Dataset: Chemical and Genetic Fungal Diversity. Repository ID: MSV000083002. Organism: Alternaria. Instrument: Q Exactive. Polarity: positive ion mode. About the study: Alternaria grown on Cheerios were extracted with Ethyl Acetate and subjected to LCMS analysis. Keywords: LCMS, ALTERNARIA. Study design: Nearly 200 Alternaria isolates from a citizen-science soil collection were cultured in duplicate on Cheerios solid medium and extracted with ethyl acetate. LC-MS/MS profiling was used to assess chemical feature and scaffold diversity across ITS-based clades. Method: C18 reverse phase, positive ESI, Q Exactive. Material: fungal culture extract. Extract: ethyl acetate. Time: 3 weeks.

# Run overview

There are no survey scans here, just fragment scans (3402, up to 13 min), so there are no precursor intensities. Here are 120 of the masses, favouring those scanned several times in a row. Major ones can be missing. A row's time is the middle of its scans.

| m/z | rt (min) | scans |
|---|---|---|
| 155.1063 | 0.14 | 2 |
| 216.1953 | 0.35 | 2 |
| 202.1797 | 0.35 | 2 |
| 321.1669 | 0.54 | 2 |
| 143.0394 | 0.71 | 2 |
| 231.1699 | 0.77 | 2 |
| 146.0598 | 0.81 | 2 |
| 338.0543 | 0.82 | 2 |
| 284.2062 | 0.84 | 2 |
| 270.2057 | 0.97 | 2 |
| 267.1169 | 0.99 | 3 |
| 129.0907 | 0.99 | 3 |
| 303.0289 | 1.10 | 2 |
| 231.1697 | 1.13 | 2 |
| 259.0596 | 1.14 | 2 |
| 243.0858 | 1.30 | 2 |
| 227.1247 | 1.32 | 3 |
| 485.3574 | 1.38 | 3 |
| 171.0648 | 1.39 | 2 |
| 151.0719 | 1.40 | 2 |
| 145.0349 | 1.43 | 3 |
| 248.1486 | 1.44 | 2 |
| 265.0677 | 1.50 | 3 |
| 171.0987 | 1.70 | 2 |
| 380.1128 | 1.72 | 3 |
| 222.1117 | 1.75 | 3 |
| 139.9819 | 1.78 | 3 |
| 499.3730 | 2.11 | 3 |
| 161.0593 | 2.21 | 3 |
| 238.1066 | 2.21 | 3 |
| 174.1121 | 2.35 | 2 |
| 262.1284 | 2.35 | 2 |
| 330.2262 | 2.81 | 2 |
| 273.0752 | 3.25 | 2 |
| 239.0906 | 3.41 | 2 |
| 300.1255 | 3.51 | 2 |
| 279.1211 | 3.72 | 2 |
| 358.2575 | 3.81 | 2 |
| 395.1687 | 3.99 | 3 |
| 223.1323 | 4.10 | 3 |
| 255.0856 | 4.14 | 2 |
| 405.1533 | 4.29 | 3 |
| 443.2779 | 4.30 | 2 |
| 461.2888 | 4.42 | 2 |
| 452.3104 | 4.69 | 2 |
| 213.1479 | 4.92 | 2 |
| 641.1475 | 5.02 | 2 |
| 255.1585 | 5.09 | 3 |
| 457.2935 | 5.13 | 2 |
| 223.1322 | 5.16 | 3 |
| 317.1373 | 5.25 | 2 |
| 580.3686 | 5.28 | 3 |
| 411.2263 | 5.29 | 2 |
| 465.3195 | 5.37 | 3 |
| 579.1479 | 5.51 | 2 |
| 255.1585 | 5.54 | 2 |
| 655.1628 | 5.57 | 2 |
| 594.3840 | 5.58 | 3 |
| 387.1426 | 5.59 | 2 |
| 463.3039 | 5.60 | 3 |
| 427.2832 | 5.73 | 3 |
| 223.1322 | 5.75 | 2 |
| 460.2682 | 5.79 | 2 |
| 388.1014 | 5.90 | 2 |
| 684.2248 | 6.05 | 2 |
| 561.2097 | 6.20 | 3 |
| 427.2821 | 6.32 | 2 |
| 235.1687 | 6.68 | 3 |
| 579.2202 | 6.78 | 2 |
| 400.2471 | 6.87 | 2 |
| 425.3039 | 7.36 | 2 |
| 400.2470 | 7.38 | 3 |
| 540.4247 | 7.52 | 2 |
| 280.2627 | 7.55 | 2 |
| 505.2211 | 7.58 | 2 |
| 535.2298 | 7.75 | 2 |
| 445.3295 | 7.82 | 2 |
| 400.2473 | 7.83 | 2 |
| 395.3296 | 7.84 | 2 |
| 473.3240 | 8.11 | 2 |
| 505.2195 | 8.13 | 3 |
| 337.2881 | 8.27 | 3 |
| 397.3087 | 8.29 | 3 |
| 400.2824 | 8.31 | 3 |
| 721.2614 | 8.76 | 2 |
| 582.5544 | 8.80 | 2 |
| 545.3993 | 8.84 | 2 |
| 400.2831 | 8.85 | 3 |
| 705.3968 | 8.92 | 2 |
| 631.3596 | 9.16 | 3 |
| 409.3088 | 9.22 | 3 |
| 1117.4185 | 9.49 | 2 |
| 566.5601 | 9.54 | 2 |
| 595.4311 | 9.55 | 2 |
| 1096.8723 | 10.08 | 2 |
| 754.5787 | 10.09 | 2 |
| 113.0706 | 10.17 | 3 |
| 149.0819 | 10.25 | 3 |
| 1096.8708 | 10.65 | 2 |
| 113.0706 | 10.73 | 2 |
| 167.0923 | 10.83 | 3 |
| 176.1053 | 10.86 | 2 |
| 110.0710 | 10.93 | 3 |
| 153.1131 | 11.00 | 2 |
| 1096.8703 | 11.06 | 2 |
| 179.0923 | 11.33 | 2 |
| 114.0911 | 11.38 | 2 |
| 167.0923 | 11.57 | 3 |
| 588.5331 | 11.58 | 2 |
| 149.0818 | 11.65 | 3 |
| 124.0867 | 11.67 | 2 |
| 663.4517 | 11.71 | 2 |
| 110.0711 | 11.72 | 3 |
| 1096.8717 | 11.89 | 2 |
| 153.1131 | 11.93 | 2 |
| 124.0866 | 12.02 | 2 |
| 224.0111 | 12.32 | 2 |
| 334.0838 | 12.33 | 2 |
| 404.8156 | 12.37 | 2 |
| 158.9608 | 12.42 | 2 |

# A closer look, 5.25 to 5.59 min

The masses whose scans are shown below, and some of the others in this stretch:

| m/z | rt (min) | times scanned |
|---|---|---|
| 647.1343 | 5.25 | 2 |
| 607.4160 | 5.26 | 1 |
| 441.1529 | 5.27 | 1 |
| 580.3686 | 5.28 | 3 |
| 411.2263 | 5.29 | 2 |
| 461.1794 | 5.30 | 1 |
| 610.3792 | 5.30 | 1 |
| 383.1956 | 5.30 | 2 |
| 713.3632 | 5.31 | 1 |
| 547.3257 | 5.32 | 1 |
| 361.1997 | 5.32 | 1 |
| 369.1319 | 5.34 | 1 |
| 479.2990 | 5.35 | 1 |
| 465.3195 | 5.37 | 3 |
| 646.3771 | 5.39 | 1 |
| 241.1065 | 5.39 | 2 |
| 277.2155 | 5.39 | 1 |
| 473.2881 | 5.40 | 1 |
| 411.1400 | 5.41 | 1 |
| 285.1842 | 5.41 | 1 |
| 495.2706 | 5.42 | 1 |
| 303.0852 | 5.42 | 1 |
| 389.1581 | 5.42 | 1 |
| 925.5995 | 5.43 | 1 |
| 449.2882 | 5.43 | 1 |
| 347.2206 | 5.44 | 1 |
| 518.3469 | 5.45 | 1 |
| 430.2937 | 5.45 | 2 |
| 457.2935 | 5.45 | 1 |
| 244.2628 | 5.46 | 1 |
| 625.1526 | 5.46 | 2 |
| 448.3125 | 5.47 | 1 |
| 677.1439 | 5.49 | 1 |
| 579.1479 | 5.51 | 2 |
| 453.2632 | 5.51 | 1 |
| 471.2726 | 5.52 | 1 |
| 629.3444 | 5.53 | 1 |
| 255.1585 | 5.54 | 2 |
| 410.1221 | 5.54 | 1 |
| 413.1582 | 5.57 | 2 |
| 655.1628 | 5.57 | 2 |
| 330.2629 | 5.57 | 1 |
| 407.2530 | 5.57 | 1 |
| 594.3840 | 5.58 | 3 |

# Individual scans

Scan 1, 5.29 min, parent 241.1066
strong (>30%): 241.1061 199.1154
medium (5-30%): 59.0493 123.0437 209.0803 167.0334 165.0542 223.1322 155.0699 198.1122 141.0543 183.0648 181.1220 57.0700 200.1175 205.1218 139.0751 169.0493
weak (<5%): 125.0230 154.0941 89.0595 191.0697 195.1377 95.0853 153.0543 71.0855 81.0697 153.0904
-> Best ion formula, uncertain: C12H17O5+.
Fragment ions: 241.1061 C12H17O5+ precursor | 209.0803 C11H13O4+ | 191.0697 C11H11O3+ | 183.0648 C9H11O4+ | 169.0493 C8H9O4+ | 167.0334 C8H7O4+ | 165.0542 C9H9O3+ | 155.0699 C8H11O3+ | 153.0904 C9H13O2+ | 153.0543 C8H9O3+ | 141.0543 C7H9O3+ | 139.0751 C8H11O2+ | 125.0230 C6H5O3+ | 123.0437 C7H7O2+ | 95.0853 C7H11+ | 89.0595 C4H9O2+ | 81.0697 C6H9+ | 71.0855 C5H11+ | 59.0493 C3H7O+ | 57.0700 C4H9+

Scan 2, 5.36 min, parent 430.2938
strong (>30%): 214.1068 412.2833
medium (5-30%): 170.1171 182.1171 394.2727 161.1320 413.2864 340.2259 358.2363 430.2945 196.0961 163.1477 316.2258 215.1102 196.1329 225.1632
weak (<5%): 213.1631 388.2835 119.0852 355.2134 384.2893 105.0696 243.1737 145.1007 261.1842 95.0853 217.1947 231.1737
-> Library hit: CCC(C)c1c(O)c(C(=O)C2C3C(C)CC(C)CC3C=CC2C2(C)OC2C)c(O)n1C; C26H39NO4; [M+H]+.
Fragment ions: 430.2945 C26H40NO4+ precursor | 412.2833 C26H38NO3+ | 394.2727 C26H36NO2+ | 388.2835 C24H38NO3+ | 384.2893 C25H38NO2+ | 358.2363 C22H32NO3+ from *C1C=CC2CC(C)CC(C)C2C1C(=O)c1c(O)c(C(C)CC)n(C)c1O | 340.2259 C22H30NO2+ | 316.2258 C20H30NO2+ | 261.1842 C17H25O2+ from *C(=O)C1C2C(C)CC(C)CC2C=CC1C1(C)OC1C | 243.1737 C17H23O+ | 231.1737 C16H23O+ | 225.1632 C17H21+ | 217.1947 C16H25+ | 214.1068 C10H16NO4+ | 213.1631 C16H21+ | 196.1329 C11H18NO2+ | 196.0961 C10H14NO3+ from *C(=O)c1c(O)c(C(C)CC)n(C)c1O | 182.1171 C10H16NO2+ | 170.1171 C9H16NO2+ from *c1c(O)c(C(C)CC)n(C)c1O | 163.1477 C12H19+ | 161.1320 C12H17+ | 145.1007 C11H13+ | 119.0852 C9H11+ | 105.0696 C8H9+ | 95.0853 C7H11+

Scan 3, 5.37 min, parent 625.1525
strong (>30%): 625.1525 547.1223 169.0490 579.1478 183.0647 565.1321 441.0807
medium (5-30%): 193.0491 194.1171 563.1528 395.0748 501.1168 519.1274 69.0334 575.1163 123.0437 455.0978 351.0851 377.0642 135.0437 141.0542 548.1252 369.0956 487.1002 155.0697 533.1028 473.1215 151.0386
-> Likely formula C31H28O14 ([M+H]+, ion C31H29O14+). Class: Benzopyrans.
Fragment ions: 625.1525 C31H29O14+ precursor | 579.1478 C30H27O12+ | 575.1163 C30H23O12+ | 565.1321 C29H25O12+ | 563.1528 C30H27O11+ | 547.1223 C29H23O11+ | 519.1274 C28H23O10+ | 501.1168 C28H21O9+ | 487.1002 C27H19O9+ | 473.1215 C27H21O8+ | 455.0978 C23H19O10+ | 441.0807 C22H17O10+ | 395.0748 C21H15O8+ | 377.0642 C21H13O7+ | 369.0956 C20H17O7+ | 351.0851 C20H15O6+ | 193.0491 C10H9O4+ | 183.0647 C9H11O4+ | 169.0490 C8H9O4+ | 155.0697 C8H11O3+ | 151.0386 C8H7O3+ | 141.0542 C7H9O3+ | 135.0437 C8H7O2+ | 123.0437 C7H7O2+ | 69.0334 C4H5O+
Chance of each structure for C31H28O14 [M+H]+: 24% Ergochrysin, COC(=O)C12Oc3ccc(-c4ccc5c(c4O)C(=O)C4(O)C6CC(C)C(O)C4(O5)C(=O)O6)c(O)c3C(O)=C1C(=O)CC(C)C2O | 6% COC(=O)C12Oc3cc(-c4cc5c(cc4O)C(=O)C4(O)C6CC(C)C(O)C4(O5)C(=O)O6)c(O)cc3C(O)=C1C(=O)CC(C)C2O | 5% Ergoxanthin, COC(=O)C1(C2OC(=O)CC2C)CC(=O)c2c(ccc(-c3ccc4c(c3O)C(=O)C3(O)C5CC(C)C(O)C3(O4)C(=O)O5)c2O)O1 | 65% something else

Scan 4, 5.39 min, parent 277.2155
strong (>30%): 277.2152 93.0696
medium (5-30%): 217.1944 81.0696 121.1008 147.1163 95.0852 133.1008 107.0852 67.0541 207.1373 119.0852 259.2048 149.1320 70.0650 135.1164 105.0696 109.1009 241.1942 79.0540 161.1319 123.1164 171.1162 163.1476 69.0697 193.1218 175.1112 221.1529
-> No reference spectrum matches. No confident formula. Mass differences fit H2O to 259.2048, 2 H2O to 241.1942, C4H8 to 221.1529, C2H4O2 to 217.1944. Low-mass fragments fit 163.1476 C12H19+, 161.1319 C12H17+, 149.1320 C11H17+, 147.1163 C11H15+, 135.1164 C10H15+, 133.1008 C10H13+, 123.1164 C9H15+, 121.1008 C9H13+, 119.0852 C9H11+, 109.1009 C8H13+, 107.0852 C8H11+, 105.0696 C8H9+, 95.0852 C7H11+, 93.0696 C7H9+, 81.0696 C6H9+, 79.0540 C6H7+, 70.0650 C4H8N+, 69.0697 C5H9+, 67.0541 C5H7+.

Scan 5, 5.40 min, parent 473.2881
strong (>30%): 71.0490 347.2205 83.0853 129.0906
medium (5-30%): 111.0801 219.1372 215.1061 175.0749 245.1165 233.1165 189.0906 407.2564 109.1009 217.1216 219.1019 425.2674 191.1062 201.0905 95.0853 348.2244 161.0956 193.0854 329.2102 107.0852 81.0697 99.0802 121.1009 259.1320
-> Ion formula C28H41O6+; adduct and structure open.
Fragment ions: 425.2674 C27H37O4+ | 407.2564 C27H35O3+ | 347.2205 C21H31O4+ | 329.2102 C21H29O3+ | 259.1320 C16H19O3+ | 245.1165 C15H17O3+ | 233.1165 C14H17O3+ | 219.1372 C14H19O2+ | 219.1019 C13H15O3+ | 217.1216 C14H17O2+ | 215.1061 C14H15O2+ | 201.0905 C13H13O2+ | 193.0854 C11H13O3+ | 191.1062 C12H15O2+ | 189.0906 C12H13O2+ | 175.0749 C11H11O2+ | 161.0956 C11H13O+ | 129.0906 C7H13O2+ | 121.1009 C9H13+ | 111.0801 C7H11O+ | 109.1009 C8H13+ | 107.0852 C8H11+ | 99.0802 C6H11O+ | 95.0853 C7H11+ | 83.0853 C6H11+ | 81.0697 C6H9+ | 71.0490 C4H7O+

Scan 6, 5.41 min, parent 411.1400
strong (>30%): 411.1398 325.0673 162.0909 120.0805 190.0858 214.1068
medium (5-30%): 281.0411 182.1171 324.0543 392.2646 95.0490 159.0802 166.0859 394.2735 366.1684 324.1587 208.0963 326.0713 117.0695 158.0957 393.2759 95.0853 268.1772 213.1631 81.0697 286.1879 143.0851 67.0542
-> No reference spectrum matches. No confident formula. Low-mass fragments fit 158.0957 C11H12N+, 143.0851 C11H11+, 120.0805 C8H10N+, 117.0695 C9H9+, 95.0853 C7H11+, 95.0490 C6H7O+, 81.0697 C6H9+, 67.0542 C5H7+.

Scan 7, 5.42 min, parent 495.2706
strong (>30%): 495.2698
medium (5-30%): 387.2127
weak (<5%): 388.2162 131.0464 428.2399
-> Likely formula C28H40O6 ([M+Na]+, ion C28H40NaO6+).
Fragment ions: 495.2698 C28H40NaO6+ precursor | 387.2127 C21H32NaO5+

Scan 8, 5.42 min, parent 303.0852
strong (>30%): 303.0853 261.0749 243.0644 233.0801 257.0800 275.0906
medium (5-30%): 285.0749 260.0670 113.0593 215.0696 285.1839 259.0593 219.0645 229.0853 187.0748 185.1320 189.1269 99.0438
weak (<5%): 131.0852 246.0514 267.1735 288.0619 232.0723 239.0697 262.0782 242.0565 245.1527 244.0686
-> Ion formula C16H15O6+; adduct and structure open.
Fragment ions: 303.0853 C16H15O6+ precursor | 285.0749 C16H13O5+ | 275.0906 C15H15O5+ | 261.0749 C14H13O5+ | 260.0670 C14H12O5+• | 259.0593 C14H11O5+ | 257.0800 C15H13O4+ | 243.0644 C14H11O4+ | 239.0697 C15H11O3+ | 233.0801 C13H13O4+ | 229.0853 C14H13O3+ | 219.0645 C12H11O4+ | 215.0696 C13H11O3+ | 187.0748 C12H11O2+ | 131.0852 C10H11+ | 113.0593 C6H9O2+ | 99.0438 C5H7O2+

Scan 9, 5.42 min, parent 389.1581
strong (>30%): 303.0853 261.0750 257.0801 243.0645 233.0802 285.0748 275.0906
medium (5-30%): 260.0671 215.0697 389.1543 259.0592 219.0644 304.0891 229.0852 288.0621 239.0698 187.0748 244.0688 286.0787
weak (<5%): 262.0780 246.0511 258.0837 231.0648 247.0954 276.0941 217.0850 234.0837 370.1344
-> Ion formula C21H25O7+; adduct and structure open.
Fragment ions: 389.1543 C21H25O7+ precursor | 303.0853 C16H15O6+ | 285.0748 C16H13O5+ | 275.0906 C15H15O5+ | 261.0750 C14H13O5+ | 260.0671 C14H12O5+• | 259.0592 C14H11O5+ | 257.0801 C15H13O4+ | 247.0954 C14H15O4+ | 243.0645 C14H11O4+ | 239.0698 C15H11O3+ | 233.0802 C13H13O4+ | 231.0648 C13H11O4+ | 229.0852 C14H13O3+ | 219.0644 C12H11O4+ | 215.0697 C13H11O3+ | 187.0748 C12H11O2+

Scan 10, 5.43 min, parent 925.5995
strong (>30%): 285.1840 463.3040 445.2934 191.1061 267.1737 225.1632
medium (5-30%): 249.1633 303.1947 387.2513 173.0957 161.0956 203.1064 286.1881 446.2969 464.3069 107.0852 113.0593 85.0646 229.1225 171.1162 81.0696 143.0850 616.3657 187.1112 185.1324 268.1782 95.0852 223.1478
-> Ion formula C54H85O12+; adduct and structure open.
Fragment ions: 463.3040 C27H43O6+ | 445.2934 C27H41O5+ | 387.2513 C24H35O4+ | 303.1947 C19H27O3+ | 285.1840 C19H25O2+ | 267.1737 C19H23O+ | 249.1633 C19H21+ | 229.1225 C15H17O2+ | 225.1632 C17H21+ | 223.1478 C17H19+ | 203.1064 C13H15O2+ | 191.1061 C12H15O2+ | 187.1112 C13H15O+ | 185.1324 C14H17+ | 173.0957 C12H13O+ | 171.1162 C13H15+ | 161.0956 C11H13O+ | 143.0850 C11H11+ | 113.0593 C6H9O2+ | 107.0852 C8H11+ | 95.0852 C7H11+ | 85.0646 C5H9O+ | 81.0696 C6H9+

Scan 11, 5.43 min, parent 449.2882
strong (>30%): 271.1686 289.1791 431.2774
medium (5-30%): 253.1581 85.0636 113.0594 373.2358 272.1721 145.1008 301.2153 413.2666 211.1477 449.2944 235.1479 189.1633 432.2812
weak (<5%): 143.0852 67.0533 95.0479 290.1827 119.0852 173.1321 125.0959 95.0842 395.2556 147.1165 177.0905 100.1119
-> Likely formula C26H40O6 ([M+H]+, ion C26H41O6+).
Fragment ions: 431.2774 C26H39O5+ | 413.2666 C26H37O4+ | 373.2358 C23H33O4+ | 301.2153 C20H29O2+ | 289.1791 C18H25O3+ | 271.1686 C18H23O2+ | 235.1479 C18H19+ | 211.1477 C16H19+ | 189.1633 C14H21+ | 145.1008 C11H13+ | 143.0852 C11H11+ | 113.0594 C6H9O2+ | 85.0636 C5H9O+ | 67.0533 C5H7+

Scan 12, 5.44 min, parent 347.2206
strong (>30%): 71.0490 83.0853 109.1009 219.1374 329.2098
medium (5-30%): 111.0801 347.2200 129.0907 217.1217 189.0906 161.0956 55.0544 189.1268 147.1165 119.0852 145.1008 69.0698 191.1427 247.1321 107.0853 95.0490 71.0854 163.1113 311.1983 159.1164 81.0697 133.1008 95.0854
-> Ion formula C21H31O4+; adduct and structure open. Possibly formed in the source.
Fragment ions: 347.2200 C21H31O4+ precursor | 329.2098 C21H29O3+ | 247.1321 C15H19O3+ | 219.1374 C14H19O2+ | 217.1217 C14H17O2+ | 191.1427 C13H19O+ | 189.1268 C13H17O+ | 189.0906 C12H13O2+ | 163.1113 C11H15O+ | 161.0956 C11H13O+ | 159.1164 C12H15+ | 147.1165 C11H15+ | 145.1008 C11H13+ | 133.1008 C10H13+ | 129.0907 C7H13O2+ | 119.0852 C9H11+ | 111.0801 C7H11O+ | 109.1009 C8H13+ | 107.0853 C8H11+ | 95.0854 C7H11+ | 95.0490 C6H7O+ | 83.0853 C6H11+ | 81.0697 C6H9+ | 71.0854 C5H11+ | 71.0490 C4H7O+ | 69.0698 C5H9+ | 55.0544 C4H7+

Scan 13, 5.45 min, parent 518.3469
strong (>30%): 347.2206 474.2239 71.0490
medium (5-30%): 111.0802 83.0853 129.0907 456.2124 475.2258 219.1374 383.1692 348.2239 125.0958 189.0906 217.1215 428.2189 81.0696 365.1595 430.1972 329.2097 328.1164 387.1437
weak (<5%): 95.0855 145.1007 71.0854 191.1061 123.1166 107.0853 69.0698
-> Best ion formula, uncertain: C30H48NO6+.
Fragment ions: 347.2206 C21H31O4+ | 329.2097 C21H29O3+ | 219.1374 C14H19O2+ | 217.1215 C14H17O2+ | 191.1061 C12H15O2+ | 189.0906 C12H13O2+ | 145.1007 C11H13+ | 129.0907 C7H13O2+ | 125.0958 C8H13O+ | 123.1166 C9H15+ | 111.0802 C7H11O+ | 107.0853 C8H11+ | 95.0855 C7H11+ | 83.0853 C6H11+ | 81.0696 C6H9+ | 71.0854 C5H11+ | 71.0490 C4H7O+ | 69.0698 C5H9+

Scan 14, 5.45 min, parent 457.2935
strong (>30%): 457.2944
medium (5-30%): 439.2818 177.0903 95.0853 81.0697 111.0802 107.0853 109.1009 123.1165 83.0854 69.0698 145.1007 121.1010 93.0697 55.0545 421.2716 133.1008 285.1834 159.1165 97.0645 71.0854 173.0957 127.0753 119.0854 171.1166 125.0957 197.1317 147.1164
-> Best ion formula, uncertain: C28H41O5+.
Fragment ions: 457.2944 C28H41O5+ precursor | 439.2818 C28H39O4+ | 421.2716 C28H37O3+ | 285.1834 C19H25O2+ | 197.1317 C15H17+ | 177.0903 C11H13O2+ | 173.0957 C12H13O+ | 171.1166 C13H15+ | 159.1165 C12H15+ | 147.1164 C11H15+ | 145.1007 C11H13+ | 133.1008 C10H13+ | 127.0753 C7H11O2+ | 125.0957 C8H13O+ | 123.1165 C9H15+ | 121.1010 C9H13+ | 119.0854 C9H11+ | 111.0802 C7H11O+ | 109.1009 C8H13+ | 107.0853 C8H11+ | 97.0645 C6H9O+ | 95.0853 C7H11+ | 93.0697 C7H9+ | 83.0854 C6H11+ | 81.0697 C6H9+ | 71.0854 C5H11+ | 69.0698 C5H9+ | 55.0545 C4H7+

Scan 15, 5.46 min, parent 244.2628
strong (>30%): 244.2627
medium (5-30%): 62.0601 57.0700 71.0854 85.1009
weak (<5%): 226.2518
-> Likely formula C15H33NO ([M+H]+, ion C15H34NO+).
Fragment ions: 244.2627 C15H34NO+ precursor | 85.1009 C6H13+ | 71.0854 C5H11+ | 62.0601 C2H8NO+ | 57.0700 C4H9+
Chance of each structure for C15H33NO [M+H]+: 16% 2-(tridecan-2-ylamino)ethanol, CCCCCCCCCCCC(C)NCCO | 84% something else

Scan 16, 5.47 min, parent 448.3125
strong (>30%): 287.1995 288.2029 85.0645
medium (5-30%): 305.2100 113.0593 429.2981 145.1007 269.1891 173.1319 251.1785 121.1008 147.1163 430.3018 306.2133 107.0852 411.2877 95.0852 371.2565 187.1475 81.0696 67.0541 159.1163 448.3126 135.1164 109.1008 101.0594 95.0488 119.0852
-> Ion formula C27H43O5+; adduct and structure open. What was isolated is the M+1 isotope of that ion.

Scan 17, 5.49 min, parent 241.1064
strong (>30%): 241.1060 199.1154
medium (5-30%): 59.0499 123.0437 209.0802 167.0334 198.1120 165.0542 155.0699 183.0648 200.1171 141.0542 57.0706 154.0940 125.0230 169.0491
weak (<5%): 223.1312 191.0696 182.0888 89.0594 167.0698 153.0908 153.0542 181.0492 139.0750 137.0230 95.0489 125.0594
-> Best ion formula, uncertain: C12H17O5+.
Fragment ions: 241.1060 C12H17O5+ precursor | 209.0802 C11H13O4+ | 191.0696 C11H11O3+ | 183.0648 C9H11O4+ | 181.0492 C9H9O4+ | 169.0491 C8H9O4+ | 167.0698 C9H11O3+ | 167.0334 C8H7O4+ | 165.0542 C9H9O3+ | 155.0699 C8H11O3+ | 153.0908 C9H13O2+ | 153.0542 C8H9O3+ | 141.0542 C7H9O3+ | 139.0750 C8H11O2+ | 137.0230 C7H5O3+ | 125.0594 C7H9O2+ | 125.0230 C6H5O3+ | 123.0437 C7H7O2+ | 95.0489 C6H7O+ | 89.0594 C4H9O2+ | 59.0499 C3H7O+ | 57.0706 C4H9+

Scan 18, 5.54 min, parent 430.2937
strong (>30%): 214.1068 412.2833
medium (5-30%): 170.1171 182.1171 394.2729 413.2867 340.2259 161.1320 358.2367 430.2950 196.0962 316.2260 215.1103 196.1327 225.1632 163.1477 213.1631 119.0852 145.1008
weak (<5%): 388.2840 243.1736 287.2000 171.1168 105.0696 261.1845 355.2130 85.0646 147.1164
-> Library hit: CCC(C)c1c(O)c(C(=O)C2C3C(C)CC(C)CC3C=CC2C2(C)OC2C)c(O)n1C; C26H39NO4; [M+H]+.
Fragment ions: 430.2950 C26H40NO4+ precursor | 412.2833 C26H38NO3+ | 394.2729 C26H36NO2+ | 388.2840 C24H38NO3+ | 358.2367 C22H32NO3+ from *C1C=CC2CC(C)CC(C)C2C1C(=O)c1c(O)c(C(C)CC)n(C)c1O | 340.2259 C22H30NO2+ | 316.2260 C20H30NO2+ | 261.1845 C17H25O2+ from *C(=O)C1C2C(C)CC(C)CC2C=CC1C1(C)OC1C | 243.1736 C17H23O+ | 225.1632 C17H21+ | 214.1068 C10H16NO4+ | 213.1631 C16H21+ | 196.1327 C11H18NO2+ | 196.0962 C10H14NO3+ from *C(=O)c1c(O)c(C(C)CC)n(C)c1O | 182.1171 C10H16NO2+ | 171.1168 C13H15+ | 170.1171 C9H16NO2+ from *c1c(O)c(C(C)CC)n(C)c1O | 163.1477 C12H19+ | 161.1320 C12H17+ | 147.1164 C11H15+ | 145.1008 C11H13+ | 119.0852 C9H11+ | 105.0696 C8H9+

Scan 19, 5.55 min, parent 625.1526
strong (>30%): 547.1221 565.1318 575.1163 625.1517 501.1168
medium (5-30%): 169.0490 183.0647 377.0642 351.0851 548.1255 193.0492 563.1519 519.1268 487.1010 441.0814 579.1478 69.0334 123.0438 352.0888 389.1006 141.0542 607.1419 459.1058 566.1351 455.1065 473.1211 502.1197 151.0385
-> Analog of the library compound (COC(=O)C1(C2OC(=O)CC2C)CC(=O)c2c(ccc(-c3ccc4c(c3O)C(=O)C3C(=O)CC(C)C(O)C3(C(=O)OC)O4)c2O)O1); mass difference -14.0157, -CH2. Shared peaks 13, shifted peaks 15. Ion C31H29O14+, neutral C31H28O14. The formula is firmer than the structure.
Fragment ions: 625.1517 C31H29O14+ precursor | 607.1419 C31H27O13+ | 579.1478 C30H27O12+ | 575.1163 C30H23O12+ | 565.1318 C29H25O12+ | 547.1221 C29H23O11+ | 519.1268 C28H23O10+ | 501.1168 C28H21O9+ | 487.1010 C27H19O9+ | 473.1211 C27H21O8+ | 459.1058 C26H19O8+ | 441.0814 C22H17O10+ | 389.1006 C23H17O6+ | 377.0642 C21H13O7+ | 193.0492 C10H9O4+ | 183.0647 C9H11O4+ | 169.0490 C8H9O4+ | 151.0385 C8H7O3+ | 141.0542 C7H9O3+ | 123.0438 C7H7O2+

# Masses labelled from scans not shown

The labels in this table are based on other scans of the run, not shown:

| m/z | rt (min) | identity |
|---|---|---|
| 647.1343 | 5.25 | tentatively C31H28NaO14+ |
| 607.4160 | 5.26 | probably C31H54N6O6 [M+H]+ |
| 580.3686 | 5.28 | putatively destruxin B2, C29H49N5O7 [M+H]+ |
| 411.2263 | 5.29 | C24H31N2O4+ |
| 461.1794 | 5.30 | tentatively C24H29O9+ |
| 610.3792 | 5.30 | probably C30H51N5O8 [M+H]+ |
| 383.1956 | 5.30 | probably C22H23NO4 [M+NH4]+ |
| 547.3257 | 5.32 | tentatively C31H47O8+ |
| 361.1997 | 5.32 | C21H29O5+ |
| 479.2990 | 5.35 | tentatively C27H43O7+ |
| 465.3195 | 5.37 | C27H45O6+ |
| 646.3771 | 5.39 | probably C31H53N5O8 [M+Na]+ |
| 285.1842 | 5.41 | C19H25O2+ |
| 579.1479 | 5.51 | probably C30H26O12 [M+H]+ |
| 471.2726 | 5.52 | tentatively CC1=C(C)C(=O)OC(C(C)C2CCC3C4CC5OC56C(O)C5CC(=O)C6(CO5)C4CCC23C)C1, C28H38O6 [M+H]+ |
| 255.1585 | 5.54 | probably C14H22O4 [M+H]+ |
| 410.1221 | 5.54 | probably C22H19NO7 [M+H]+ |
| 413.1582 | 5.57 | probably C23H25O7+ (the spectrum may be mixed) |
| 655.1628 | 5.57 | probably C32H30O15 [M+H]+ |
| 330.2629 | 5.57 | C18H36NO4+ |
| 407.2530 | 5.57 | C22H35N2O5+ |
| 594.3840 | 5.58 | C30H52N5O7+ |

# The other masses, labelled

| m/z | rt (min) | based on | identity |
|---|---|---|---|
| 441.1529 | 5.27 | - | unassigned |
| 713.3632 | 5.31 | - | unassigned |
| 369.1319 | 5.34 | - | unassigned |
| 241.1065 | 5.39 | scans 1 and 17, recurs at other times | tentatively C12H17O5+ (perhaps background, or a peak's tail) |
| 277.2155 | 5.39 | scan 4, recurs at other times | unassigned (perhaps background, or a peak's tail) |
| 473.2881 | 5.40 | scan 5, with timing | probably [M+H]+ of the molecule that gives 495.2706 (C28H40O6) |
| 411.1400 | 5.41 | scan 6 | unassigned |
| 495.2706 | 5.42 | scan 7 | probably C28H40O6 [M+Na]+ |
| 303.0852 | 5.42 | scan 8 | C16H15O6+ |
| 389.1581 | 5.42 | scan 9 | C21H25O7+ |
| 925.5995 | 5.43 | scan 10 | C54H85O12+ |
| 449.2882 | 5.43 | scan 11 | probably C26H40O6 [M+H]+ |
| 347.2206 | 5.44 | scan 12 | C21H31O4+ |
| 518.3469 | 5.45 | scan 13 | tentatively C30H48NO6+ |
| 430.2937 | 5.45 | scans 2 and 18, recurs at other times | putatively CCC(C)c1c(O)c(C(=O)C2C3C(C)CC(C)CC3C=CC2C2(C)OC2C)c(O)n1C, C26H39NO4 [M+H]+ (perhaps background, or a peak's tail) |
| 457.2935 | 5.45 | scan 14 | tentatively C28H41O5+ |
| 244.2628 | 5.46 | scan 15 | probably C15H33NO [M+H]+ |
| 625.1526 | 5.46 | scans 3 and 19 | probably C31H28O14 [M+H]+ |
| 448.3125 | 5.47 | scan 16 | perhaps an isotope peak of C27H43O5+ |
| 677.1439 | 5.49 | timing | probably [M+Na]+ of the molecule that gives 655.1628 (C32H30O15) |
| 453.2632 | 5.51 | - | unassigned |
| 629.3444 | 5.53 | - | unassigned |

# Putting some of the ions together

- At 5.42 min, 2 masses probably come from one molecule, C28H40O6: 495.2706 [M+Na]+ and 473.2881 [M+H]+.
- At 5.57 min, 2 masses probably come from one molecule, C32H30O15: 655.1628 [M+H]+ and 677.1439 [M+Na]+.